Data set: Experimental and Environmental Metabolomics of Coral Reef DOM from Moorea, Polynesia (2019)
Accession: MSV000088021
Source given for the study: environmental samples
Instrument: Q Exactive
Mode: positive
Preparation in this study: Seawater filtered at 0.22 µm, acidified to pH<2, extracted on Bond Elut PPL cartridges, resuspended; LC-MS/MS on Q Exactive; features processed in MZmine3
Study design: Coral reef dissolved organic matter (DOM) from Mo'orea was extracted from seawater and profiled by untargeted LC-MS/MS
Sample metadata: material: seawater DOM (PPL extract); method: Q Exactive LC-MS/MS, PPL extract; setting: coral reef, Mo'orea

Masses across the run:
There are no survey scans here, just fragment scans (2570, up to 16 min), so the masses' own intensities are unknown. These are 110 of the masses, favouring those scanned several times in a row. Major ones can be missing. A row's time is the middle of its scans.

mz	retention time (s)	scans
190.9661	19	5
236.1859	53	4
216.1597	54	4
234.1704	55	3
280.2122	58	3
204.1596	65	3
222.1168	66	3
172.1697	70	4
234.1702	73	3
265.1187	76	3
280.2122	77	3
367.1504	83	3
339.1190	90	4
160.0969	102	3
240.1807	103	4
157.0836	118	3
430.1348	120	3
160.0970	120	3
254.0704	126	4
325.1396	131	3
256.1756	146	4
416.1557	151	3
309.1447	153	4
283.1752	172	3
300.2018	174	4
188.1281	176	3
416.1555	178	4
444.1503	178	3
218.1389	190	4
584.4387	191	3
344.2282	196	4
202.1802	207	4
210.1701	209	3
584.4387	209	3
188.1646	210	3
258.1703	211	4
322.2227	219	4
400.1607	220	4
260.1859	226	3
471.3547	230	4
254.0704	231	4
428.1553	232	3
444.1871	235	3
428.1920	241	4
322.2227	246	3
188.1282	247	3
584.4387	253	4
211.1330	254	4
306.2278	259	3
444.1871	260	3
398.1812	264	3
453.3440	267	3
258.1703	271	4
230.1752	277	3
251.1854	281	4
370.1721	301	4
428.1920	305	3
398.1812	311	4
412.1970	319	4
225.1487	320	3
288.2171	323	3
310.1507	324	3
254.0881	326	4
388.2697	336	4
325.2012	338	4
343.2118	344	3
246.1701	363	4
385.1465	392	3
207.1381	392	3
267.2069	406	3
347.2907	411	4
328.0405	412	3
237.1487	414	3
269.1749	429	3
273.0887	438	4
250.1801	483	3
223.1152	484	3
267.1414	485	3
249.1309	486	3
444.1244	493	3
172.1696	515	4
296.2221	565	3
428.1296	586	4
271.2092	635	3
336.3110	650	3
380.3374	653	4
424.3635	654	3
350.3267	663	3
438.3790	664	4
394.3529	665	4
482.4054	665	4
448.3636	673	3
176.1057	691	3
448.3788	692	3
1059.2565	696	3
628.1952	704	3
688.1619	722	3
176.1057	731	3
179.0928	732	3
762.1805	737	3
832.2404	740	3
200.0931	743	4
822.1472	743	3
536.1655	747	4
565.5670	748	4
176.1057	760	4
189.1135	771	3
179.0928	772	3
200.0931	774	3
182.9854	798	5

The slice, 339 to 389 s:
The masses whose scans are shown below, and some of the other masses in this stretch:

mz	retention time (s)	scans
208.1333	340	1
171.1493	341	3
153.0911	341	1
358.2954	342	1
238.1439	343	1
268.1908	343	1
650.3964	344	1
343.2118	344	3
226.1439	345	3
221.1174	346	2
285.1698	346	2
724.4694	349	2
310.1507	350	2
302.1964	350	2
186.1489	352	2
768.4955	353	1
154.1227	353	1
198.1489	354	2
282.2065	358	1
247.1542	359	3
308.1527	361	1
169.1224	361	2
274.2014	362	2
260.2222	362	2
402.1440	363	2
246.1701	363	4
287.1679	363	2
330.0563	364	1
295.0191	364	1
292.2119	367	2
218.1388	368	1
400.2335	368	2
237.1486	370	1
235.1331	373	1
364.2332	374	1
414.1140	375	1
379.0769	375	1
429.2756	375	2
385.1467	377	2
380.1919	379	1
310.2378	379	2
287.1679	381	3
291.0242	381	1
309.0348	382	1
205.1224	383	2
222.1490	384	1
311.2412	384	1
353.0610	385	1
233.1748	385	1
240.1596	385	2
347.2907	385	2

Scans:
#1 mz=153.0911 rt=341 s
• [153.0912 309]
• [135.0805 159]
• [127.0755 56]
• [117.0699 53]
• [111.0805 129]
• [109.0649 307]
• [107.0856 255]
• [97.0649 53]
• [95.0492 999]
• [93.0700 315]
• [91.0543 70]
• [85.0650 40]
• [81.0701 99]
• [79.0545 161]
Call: The ion is C9H13O2+. May be an in-source fragment.
Annotated peaks:
- 79.0545: C6H7+
- 81.0701: C6H9+
- 85.0650: C5H9O+
- 91.0543: C7H7+
- 93.0700: C7H9+
- 95.0492: C6H7O+
- 97.0649: C6H9O+
- 107.0856: C8H11+
- 109.0649: C7H9O+
- 111.0805: C7H11O+
- 117.0699: C9H9+
- 127.0755: C7H11O2+
- 135.0805: C9H11O+
- 153.0912: precursor

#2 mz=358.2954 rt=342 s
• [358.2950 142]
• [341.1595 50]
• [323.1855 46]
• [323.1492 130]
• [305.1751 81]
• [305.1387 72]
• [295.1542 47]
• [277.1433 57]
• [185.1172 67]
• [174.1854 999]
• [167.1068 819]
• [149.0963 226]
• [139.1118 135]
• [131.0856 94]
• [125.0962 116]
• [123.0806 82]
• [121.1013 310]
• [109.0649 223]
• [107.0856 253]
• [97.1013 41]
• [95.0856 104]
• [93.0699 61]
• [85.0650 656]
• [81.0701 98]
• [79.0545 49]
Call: Formula only (level 4): ion C20H40NO4+; adduct uncertain.
Annotated peaks:
- 79.0545: C6H7+
- 81.0701: C6H9+
- 85.0650: C5H9O+
- 93.0699: C7H9+
- 95.0856: C7H11+
- 97.1013: C7H13+
- 107.0856: C8H11+
- 109.0649: C7H9O+
- 121.1013: C9H13+
- 123.0806: C8H11O+
- 125.0962: C8H13O+
- 131.0856: C10H11+
- 139.1118: C9H15O+
- 149.0963: C10H13O+
- 167.1068: C10H15O2+
- 174.1854: C10H24NO+
- 185.1172: C10H17O3+
- 358.2950: precursor

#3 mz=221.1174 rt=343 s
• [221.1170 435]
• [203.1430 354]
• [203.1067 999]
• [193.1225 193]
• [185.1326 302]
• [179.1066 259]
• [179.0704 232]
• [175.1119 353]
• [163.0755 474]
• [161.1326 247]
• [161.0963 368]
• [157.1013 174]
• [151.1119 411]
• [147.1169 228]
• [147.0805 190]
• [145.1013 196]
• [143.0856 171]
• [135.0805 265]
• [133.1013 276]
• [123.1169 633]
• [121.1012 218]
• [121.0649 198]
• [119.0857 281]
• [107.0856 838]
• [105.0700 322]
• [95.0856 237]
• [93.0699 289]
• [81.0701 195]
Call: The ion is C13H17O3+.
Annotated peaks:
- 81.0701: C6H9+
- 93.0699: C7H9+
- 95.0856: C7H11+
- 105.0700: C8H9+
- 107.0856: C8H11+
- 119.0857: C9H11+
- 121.0649: C8H9O+
- 121.1012: C9H13+
- 123.1169: C9H15+
- 133.1013: C10H13+
- 135.0805: C9H11O+
- 143.0856: C11H11+
- 145.1013: C11H13+
- 147.0805: C10H11O+
- 147.1169: C11H15+
- 151.1119: C10H15O+
- 157.1013: C12H13+
- 161.0963: C11H13O+
- 163.0755: C10H11O2+
- 175.1119: C12H15O+
- 179.0704: C10H11O3+
- 179.1066: C11H15O2+
- 193.1225: C12H17O2+
- 203.1067: C13H15O2+
- 221.1170: precursor

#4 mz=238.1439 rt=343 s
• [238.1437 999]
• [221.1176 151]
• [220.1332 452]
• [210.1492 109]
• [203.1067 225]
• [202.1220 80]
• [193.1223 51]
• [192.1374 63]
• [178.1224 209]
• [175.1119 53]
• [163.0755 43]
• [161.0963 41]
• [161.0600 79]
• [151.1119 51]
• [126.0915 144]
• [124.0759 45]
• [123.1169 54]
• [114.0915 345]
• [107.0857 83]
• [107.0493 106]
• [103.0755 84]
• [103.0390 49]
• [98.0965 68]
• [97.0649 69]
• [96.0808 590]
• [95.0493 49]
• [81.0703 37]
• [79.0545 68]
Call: The ion is C13H20NO3+.
Annotated peaks:
- 79.0545: C6H7+
- 81.0703: C6H9+
- 95.0493: C6H7O+
- 96.0808: C6H10N+
- 97.0649: C6H9O+
- 98.0965: C6H12N+
- 103.0390: C4H7O3+
- 103.0755: C5H11O2+
- 107.0493: C7H7O+
- 107.0857: C8H11+
- 114.0915: C6H12NO+
- 123.1169: C9H15+
- 124.0759: C7H10NO+
- 126.0915: C7H12NO+
- 151.1119: C10H15O+
- 161.0600: C10H9O2+
- 161.0963: C11H13O+
- 163.0755: C10H11O2+
- 175.1119: C12H15O+
- 178.1224: C11H16NO+
- 193.1223: C12H17O2+
- 202.1220: C13H16NO+
- 203.1067: C13H15O2+
- 210.1492: C12H20NO2+
- 220.1332: C13H18NO2+
- 221.1176: C13H17O3+
- 238.1437: precursor

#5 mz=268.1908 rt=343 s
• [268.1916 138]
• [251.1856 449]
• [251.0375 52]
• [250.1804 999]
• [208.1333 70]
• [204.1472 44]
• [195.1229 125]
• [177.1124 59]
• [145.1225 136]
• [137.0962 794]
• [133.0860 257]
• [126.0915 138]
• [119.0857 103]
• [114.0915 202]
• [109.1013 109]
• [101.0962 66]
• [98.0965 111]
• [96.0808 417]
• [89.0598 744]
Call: The ion is C15H26NO3+.
Annotated peaks:
- 96.0808: C6H10N+
- 98.0965: C6H12N+
- 101.0962: C6H13O+
- 109.1013: C8H13+
- 114.0915: C6H12NO+
- 119.0857: C9H11+
- 126.0915: C7H12NO+
- 137.0962: C9H13O+
- 145.1225: C8H17O2+
- 208.1333: C12H18NO2+
- 250.1804: C15H24NO2+
- 268.1916: precursor

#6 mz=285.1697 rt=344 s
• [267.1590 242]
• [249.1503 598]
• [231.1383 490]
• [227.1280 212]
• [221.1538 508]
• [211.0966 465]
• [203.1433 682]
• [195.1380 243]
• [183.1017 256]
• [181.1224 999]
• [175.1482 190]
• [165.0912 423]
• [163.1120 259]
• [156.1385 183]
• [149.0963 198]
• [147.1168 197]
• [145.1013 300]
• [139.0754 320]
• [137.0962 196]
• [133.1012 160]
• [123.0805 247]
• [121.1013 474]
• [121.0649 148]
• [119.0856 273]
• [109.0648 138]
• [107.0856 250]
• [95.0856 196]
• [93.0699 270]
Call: C15H25O5+; most likely C15H24O5 as [M+H]+. No structure assigned.
Annotated peaks:
- 93.0699: C7H9+
- 95.0856: C7H11+
- 107.0856: C8H11+
- 109.0648: C7H9O+
- 119.0856: C9H11+
- 121.0649: C8H9O+
- 121.1013: C9H13+
- 123.0805: C8H11O+
- 133.1012: C10H13+
- 137.0962: C9H13O+
- 139.0754: C8H11O2+
- 145.1013: C11H13+
- 147.1168: C11H15+
- 149.0963: C10H13O+
- 163.1120: C11H15O+
- 165.0912: C10H13O2+
- 175.1482: C13H19+
- 181.1224: C11H17O2+
- 183.1017: C10H15O3+
- 195.1380: C12H19O2+
- 203.1433: C14H19O+
- 211.0966: C11H15O4+
- 221.1538: C14H21O2+
- 227.1280: C12H19O4+
- 231.1383: C15H19O2+
- 267.1590: C15H23O4+

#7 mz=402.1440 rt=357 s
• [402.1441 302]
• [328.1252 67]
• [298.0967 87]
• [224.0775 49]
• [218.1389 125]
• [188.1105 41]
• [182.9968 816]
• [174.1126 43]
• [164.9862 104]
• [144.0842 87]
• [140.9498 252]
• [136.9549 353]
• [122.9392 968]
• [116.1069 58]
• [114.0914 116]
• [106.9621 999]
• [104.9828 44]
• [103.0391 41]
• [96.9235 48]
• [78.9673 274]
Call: Low-mass fragments fit 116.1069 C6H14NO+, 114.0914 C6H12NO+.

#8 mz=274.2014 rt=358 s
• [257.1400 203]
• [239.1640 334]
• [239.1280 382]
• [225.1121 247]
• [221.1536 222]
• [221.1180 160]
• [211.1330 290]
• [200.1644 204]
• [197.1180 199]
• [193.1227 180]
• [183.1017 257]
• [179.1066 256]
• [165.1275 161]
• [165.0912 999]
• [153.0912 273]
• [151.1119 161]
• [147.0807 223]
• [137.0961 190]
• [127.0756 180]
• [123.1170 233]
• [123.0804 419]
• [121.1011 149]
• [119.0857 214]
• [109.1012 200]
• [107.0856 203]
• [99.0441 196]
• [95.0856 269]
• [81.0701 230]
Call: Tentative composition C14H28NO4+.
Annotated peaks:
- 81.0701: C6H9+
- 95.0856: C7H11+
- 99.0441: C5H7O2+
- 107.0856: C8H11+
- 109.1012: C8H13+
- 119.0857: C9H11+
- 121.1011: C9H13+
- 123.0804: C8H11O+
- 123.1170: C9H15+
- 127.0756: C7H11O2+
- 137.0961: C9H13O+
- 147.0807: C10H11O+
- 165.1275: C11H17O+
- 179.1066: C11H15O2+
- 193.1227: C12H17O2+
- 197.1180: C11H17O3+
- 200.1644: C11H22NO2+
- 211.1330: C12H19O3+
- 221.1536: C14H21O2+
- 239.1640: C14H23O3+

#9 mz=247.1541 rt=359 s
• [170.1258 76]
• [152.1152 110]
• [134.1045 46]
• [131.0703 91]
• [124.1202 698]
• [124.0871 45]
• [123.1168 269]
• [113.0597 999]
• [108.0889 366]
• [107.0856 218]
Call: C12H23O5+; most likely C12H22O5 as [M+H]+. No structure assigned.
Annotated peaks:
- 107.0856: C8H11+
- 113.0597: C6H9O2+
- 123.1168: C9H15+
- 131.0703: C6H11O3+

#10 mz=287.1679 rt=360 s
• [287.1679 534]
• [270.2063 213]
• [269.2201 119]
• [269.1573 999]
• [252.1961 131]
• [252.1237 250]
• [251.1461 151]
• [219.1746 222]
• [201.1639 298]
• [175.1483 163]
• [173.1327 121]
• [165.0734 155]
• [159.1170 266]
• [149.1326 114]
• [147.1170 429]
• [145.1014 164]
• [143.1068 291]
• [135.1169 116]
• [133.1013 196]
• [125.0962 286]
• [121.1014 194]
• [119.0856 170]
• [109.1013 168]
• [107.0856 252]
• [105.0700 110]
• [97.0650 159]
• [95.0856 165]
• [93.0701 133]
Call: C15H27O3S+; most likely C15H26O3S as [M+H]+. No structure assigned.
Annotated peaks:
- 93.0701: C7H9+
- 95.0856: C7H11+
- 97.0650: C6H9O+
- 105.0700: C8H9+
- 107.0856: C8H11+
- 109.1013: C8H13+
- 119.0856: C9H11+
- 121.1014: C9H13+
- 125.0962: C8H13O+
- 133.1013: C10H13+
- 135.1169: C10H15+
- 143.1068: C8H15O2+
- 145.1014: C11H13+
- 147.1170: C11H15+
- 149.1326: C11H17+
- 159.1170: C12H15+
- 173.1327: C13H17+
- 175.1483: C13H19+
- 201.1639: C15H21+
- 219.1746: C15H23O+
- 251.1461: C15H23OS+
- 269.1573: C15H25O2S+
- 287.1679: precursor

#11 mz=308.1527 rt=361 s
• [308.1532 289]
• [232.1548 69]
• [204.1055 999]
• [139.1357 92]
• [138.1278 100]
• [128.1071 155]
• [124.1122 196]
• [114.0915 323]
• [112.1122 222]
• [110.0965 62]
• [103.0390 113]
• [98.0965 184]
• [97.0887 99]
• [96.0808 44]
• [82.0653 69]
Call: Tentative composition C13H26NO5S+. Another ion of the same compound would help confirm this.
Annotated peaks:
- 82.0653: C5H8N+
- 96.0808: C6H10N+
- 98.0965: C6H12N+
- 103.0390: C4H7O3+
- 110.0965: C7H12N+
- 112.1122: C7H14N+
- 114.0915: C6H12NO+
- 124.1122: C8H14N+
- 128.1071: C7H14NO+
- 138.1278: C9H16N+
- 204.1055: C9H18NO2S+
- 232.1548: C11H22NO4+
- 308.1532: precursor

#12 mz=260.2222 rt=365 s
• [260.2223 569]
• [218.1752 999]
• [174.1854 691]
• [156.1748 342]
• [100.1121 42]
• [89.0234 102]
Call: The ion is C14H30NO3+.
Annotated peaks:
- 89.0234: C3H5O3+
- 100.1121: C6H14N+
- 156.1748: C10H22N+
- 174.1854: C10H24NO+
- 218.1752: C11H24NO3+
- 260.2223: precursor

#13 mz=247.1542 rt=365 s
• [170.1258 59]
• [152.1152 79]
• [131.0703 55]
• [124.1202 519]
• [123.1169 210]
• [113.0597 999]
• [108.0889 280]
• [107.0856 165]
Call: C12H23O5+; most likely C12H22O5 as [M+H]+. No structure assigned.
Annotated peaks:
- 107.0856: C8H11+
- 113.0597: C6H9O2+
- 123.1169: C9H15+
- 131.0703: C6H11O3+

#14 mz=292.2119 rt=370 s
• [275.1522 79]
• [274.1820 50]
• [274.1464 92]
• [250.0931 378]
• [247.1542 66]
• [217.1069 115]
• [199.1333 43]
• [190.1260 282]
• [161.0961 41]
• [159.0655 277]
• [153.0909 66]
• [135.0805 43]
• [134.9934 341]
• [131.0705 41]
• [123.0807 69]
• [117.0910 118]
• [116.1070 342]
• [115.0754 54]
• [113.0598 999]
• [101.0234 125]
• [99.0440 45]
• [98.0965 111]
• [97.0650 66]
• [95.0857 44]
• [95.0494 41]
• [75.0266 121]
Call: Tentative composition C14H30NO5+. A better scan would help confirm this.
Annotated peaks:
- 95.0494: C6H7O+
- 95.0857: C7H11+
- 97.0650: C6H9O+
- 99.0440: C5H7O2+
- 101.0234: C4H5O3+
- 113.0598: C6H9O2+
- 115.0754: C6H11O2+
- 117.0910: C6H13O2+
- 123.0807: C8H11O+
- 131.0705: C6H11O3+
- 135.0805: C9H11O+
- 153.0909: C9H13O2+
- 159.0655: C7H11O4+
- 161.0961: C11H13O+
- 199.1333: C11H19O3+
- 247.1542: C12H23O5+

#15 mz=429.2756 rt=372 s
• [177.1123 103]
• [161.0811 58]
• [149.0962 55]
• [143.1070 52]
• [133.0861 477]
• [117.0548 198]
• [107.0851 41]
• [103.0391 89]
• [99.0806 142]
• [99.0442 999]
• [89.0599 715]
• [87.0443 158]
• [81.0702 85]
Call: Low-mass fragments fit 161.0811 C7H13O4+, 149.0962 C10H13O+, 143.1070 C8H15O2+, 133.0861 C6H13O3+, 117.0548 C5H9O3+, 103.0391 C4H7O3+, 99.0806 C6H11O+, 99.0442 C5H7O2+, 89.0599 C4H9O2+, 87.0443 C4H7O2+, 81.0702 C6H9+.

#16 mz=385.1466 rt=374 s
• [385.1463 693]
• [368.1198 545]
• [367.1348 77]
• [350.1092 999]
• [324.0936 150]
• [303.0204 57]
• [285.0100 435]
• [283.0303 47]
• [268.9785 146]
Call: The ion is C16H26NaO9+. A better scan would help confirm this.

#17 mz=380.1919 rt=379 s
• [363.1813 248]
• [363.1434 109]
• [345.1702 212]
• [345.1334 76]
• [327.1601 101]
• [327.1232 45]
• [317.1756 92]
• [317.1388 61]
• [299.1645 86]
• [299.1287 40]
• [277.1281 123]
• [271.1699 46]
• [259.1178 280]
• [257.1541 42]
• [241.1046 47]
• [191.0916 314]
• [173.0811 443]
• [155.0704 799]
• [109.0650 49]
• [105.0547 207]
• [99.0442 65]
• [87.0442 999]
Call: [M+NH4]+ of C16H26O9; best candidate, uncertain: CC(O)CC(=O)OC(C)CC(=O)OC(C)CC(=O)OC(C)CC(=O)O.
Structure candidates for C16H26O9 [M+NH4]+, most likely first:
- CC(O)CC(=O)OC(C)CC(=O)OC(C)CC(=O)OC(C)CC(=O)O (69%)
- not listed (31%)
Annotated peaks:
- 87.0442: C4H7O2+
- 99.0442: C5H7O2+
- 105.0547: C4H9O3+
- 109.0650: C7H9O+
- 155.0704: C8H11O3+
- 173.0811: C8H13O4+
- 191.0916: C8H15O5+
- 259.1178: C12H19O6+
- 277.1281: C12H21O7+

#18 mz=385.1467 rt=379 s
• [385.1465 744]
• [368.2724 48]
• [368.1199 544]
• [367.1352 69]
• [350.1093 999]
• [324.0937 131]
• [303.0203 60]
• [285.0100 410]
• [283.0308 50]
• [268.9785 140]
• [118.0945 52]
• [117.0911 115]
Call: Elutes with scan 17, and together they fit one molecule, C16H26O9, as [M+NH4]+ there and [M+Na]+ here. The ion is then C16H26NaO9+.

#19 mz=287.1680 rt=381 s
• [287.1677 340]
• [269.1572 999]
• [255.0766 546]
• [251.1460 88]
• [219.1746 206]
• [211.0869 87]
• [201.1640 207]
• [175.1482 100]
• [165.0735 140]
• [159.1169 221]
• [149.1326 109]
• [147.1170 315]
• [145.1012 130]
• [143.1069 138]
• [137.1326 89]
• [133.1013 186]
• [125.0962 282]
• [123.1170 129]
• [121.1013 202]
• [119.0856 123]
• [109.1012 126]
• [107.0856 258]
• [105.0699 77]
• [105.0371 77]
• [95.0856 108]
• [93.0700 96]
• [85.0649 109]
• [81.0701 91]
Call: C15H27O3S+; most likely C15H26O3S as [M+H]+. No structure assigned.
Annotated peaks:
- 81.0701: C6H9+
- 85.0649: C5H9O+
- 93.0700: C7H9+
- 95.0856: C7H11+
- 105.0371: C4H9OS+
- 105.0699: C8H9+
- 107.0856: C8H11+
- 109.1012: C8H13+
- 119.0856: C9H11+
- 121.1013: C9H13+
- 123.1170: C9H15+
- 125.0962: C8H13O+
- 133.1013: C10H13+
- 137.1326: C10H17+
- 143.1069: C8H15O2+
- 145.1012: C11H13+
- 147.1170: C11H15+
- 149.1326: C11H17+
- 159.1169: C12H15+
- 175.1482: C13H19+
- 201.1640: C15H21+
- 219.1746: C15H23O+
- 251.1460: C15H23OS+
- 269.1572: C15H25O2S+
- 287.1677: precursor

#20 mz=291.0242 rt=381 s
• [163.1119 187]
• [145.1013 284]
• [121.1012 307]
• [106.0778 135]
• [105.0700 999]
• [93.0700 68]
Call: Unassigned.

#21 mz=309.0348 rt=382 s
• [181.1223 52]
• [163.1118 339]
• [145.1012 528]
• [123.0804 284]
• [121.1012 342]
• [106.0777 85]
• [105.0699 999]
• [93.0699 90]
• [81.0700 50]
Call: Ranked ion formulas (unconfirmed): C15H14ClO3S+ 0.23. Low-mass fragments fit 105.0699 C8H9+, 93.0699 C7H9+, 81.0700 C6H9+.

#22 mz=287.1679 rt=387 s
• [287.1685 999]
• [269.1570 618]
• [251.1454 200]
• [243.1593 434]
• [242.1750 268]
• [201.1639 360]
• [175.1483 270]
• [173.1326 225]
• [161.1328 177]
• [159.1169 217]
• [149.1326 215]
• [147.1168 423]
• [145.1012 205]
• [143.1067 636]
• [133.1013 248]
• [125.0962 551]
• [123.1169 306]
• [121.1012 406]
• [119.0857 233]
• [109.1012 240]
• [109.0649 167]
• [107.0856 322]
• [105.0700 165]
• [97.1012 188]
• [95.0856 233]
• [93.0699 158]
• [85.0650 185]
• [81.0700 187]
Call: C15H27O3S+; most likely C15H26O3S as [M+H]+. No structure assigned.
Annotated peaks:
- 81.0700: C6H9+
- 85.0650: C5H9O+
- 93.0699: C7H9+
- 95.0856: C7H11+
- 97.1012: C7H13+
- 105.0700: C8H9+
- 107.0856: C8H11+
- 109.0649: C7H9O+
- 109.1012: C8H13+
- 119.0857: C9H11+
- 121.1012: C9H13+
- 123.1169: C9H15+
- 125.0962: C8H13O+
- 133.1013: C10H13+
- 143.1067: C8H15O2+
- 145.1012: C11H13+
- 147.1168: C11H15+
- 149.1326: C11H17+
- 159.1169: C12H15+
- 161.1328: C12H17+
- 173.1326: C13H17+
- 175.1483: C13H19+
- 201.1639: C15H21+
- 269.1570: C15H25O2S+
- 287.1685: precursor

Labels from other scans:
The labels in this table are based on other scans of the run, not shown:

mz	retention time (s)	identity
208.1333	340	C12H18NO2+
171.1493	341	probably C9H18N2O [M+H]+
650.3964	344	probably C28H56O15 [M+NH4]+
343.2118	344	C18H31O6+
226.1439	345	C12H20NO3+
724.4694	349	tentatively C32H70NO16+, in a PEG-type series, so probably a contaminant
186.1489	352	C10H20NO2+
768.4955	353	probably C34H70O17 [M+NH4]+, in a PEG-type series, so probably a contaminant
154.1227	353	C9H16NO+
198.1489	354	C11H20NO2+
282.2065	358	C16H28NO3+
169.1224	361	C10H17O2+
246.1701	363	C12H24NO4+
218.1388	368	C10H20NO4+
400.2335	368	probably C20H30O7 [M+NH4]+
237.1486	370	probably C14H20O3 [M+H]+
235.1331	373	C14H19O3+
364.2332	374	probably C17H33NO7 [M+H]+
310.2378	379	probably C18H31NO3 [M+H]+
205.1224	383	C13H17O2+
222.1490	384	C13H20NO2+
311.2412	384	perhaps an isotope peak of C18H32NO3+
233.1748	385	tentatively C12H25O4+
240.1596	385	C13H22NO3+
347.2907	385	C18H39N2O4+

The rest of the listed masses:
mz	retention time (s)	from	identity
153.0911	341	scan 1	C9H13O2+
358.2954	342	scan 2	C20H40NO4+
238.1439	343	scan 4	C13H20NO3+
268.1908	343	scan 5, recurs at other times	C15H26NO3+ (perhaps background, or a peak's tail)
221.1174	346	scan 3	C13H17O3+
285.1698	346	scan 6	probably C15H24O5 [M+H]+
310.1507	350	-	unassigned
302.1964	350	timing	probably [M+NH4]+ of the molecule that gives 285.1698 (C15H24O5)
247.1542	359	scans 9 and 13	probably C12H22O5 [M+H]+
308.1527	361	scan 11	tentatively C13H26NO5S+
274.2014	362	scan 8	tentatively C14H28NO4+
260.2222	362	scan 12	C14H30NO3+
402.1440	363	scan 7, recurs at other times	unassigned (perhaps background, or a peak's tail)
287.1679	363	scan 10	probably C15H26O3S [M+H]+
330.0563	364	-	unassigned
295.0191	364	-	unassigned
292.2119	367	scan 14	tentatively C14H30NO5+
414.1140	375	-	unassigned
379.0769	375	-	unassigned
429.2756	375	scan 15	unassigned
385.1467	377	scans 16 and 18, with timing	probably [M+Na]+ of the molecule that gives 380.1919 (C16H26O9)
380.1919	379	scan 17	tentatively CC(O)CC(=O)OC(C)CC(=O)OC(C)CC(=O)OC(C)CC(=O)O, C16H26O9 [M+NH4]+
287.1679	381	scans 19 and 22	probably C15H26O3S [M+H]+
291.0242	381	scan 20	unassigned
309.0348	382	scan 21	unassigned
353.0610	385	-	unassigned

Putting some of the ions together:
- At 346 s, 2 masses probably come from one molecule, C15H24O5: 285.1698 [M+H]+ and 302.1964 [M+NH4]+.
- At 379 s, 2 masses probably come from one molecule, tentatively CC(O)CC(=O)OC(C)CC(=O)OC(C)CC(=O)OC(C)CC(=O)O (C16H26O9): 380.1919 [M+NH4]+ and 385.1467 [M+Na]+.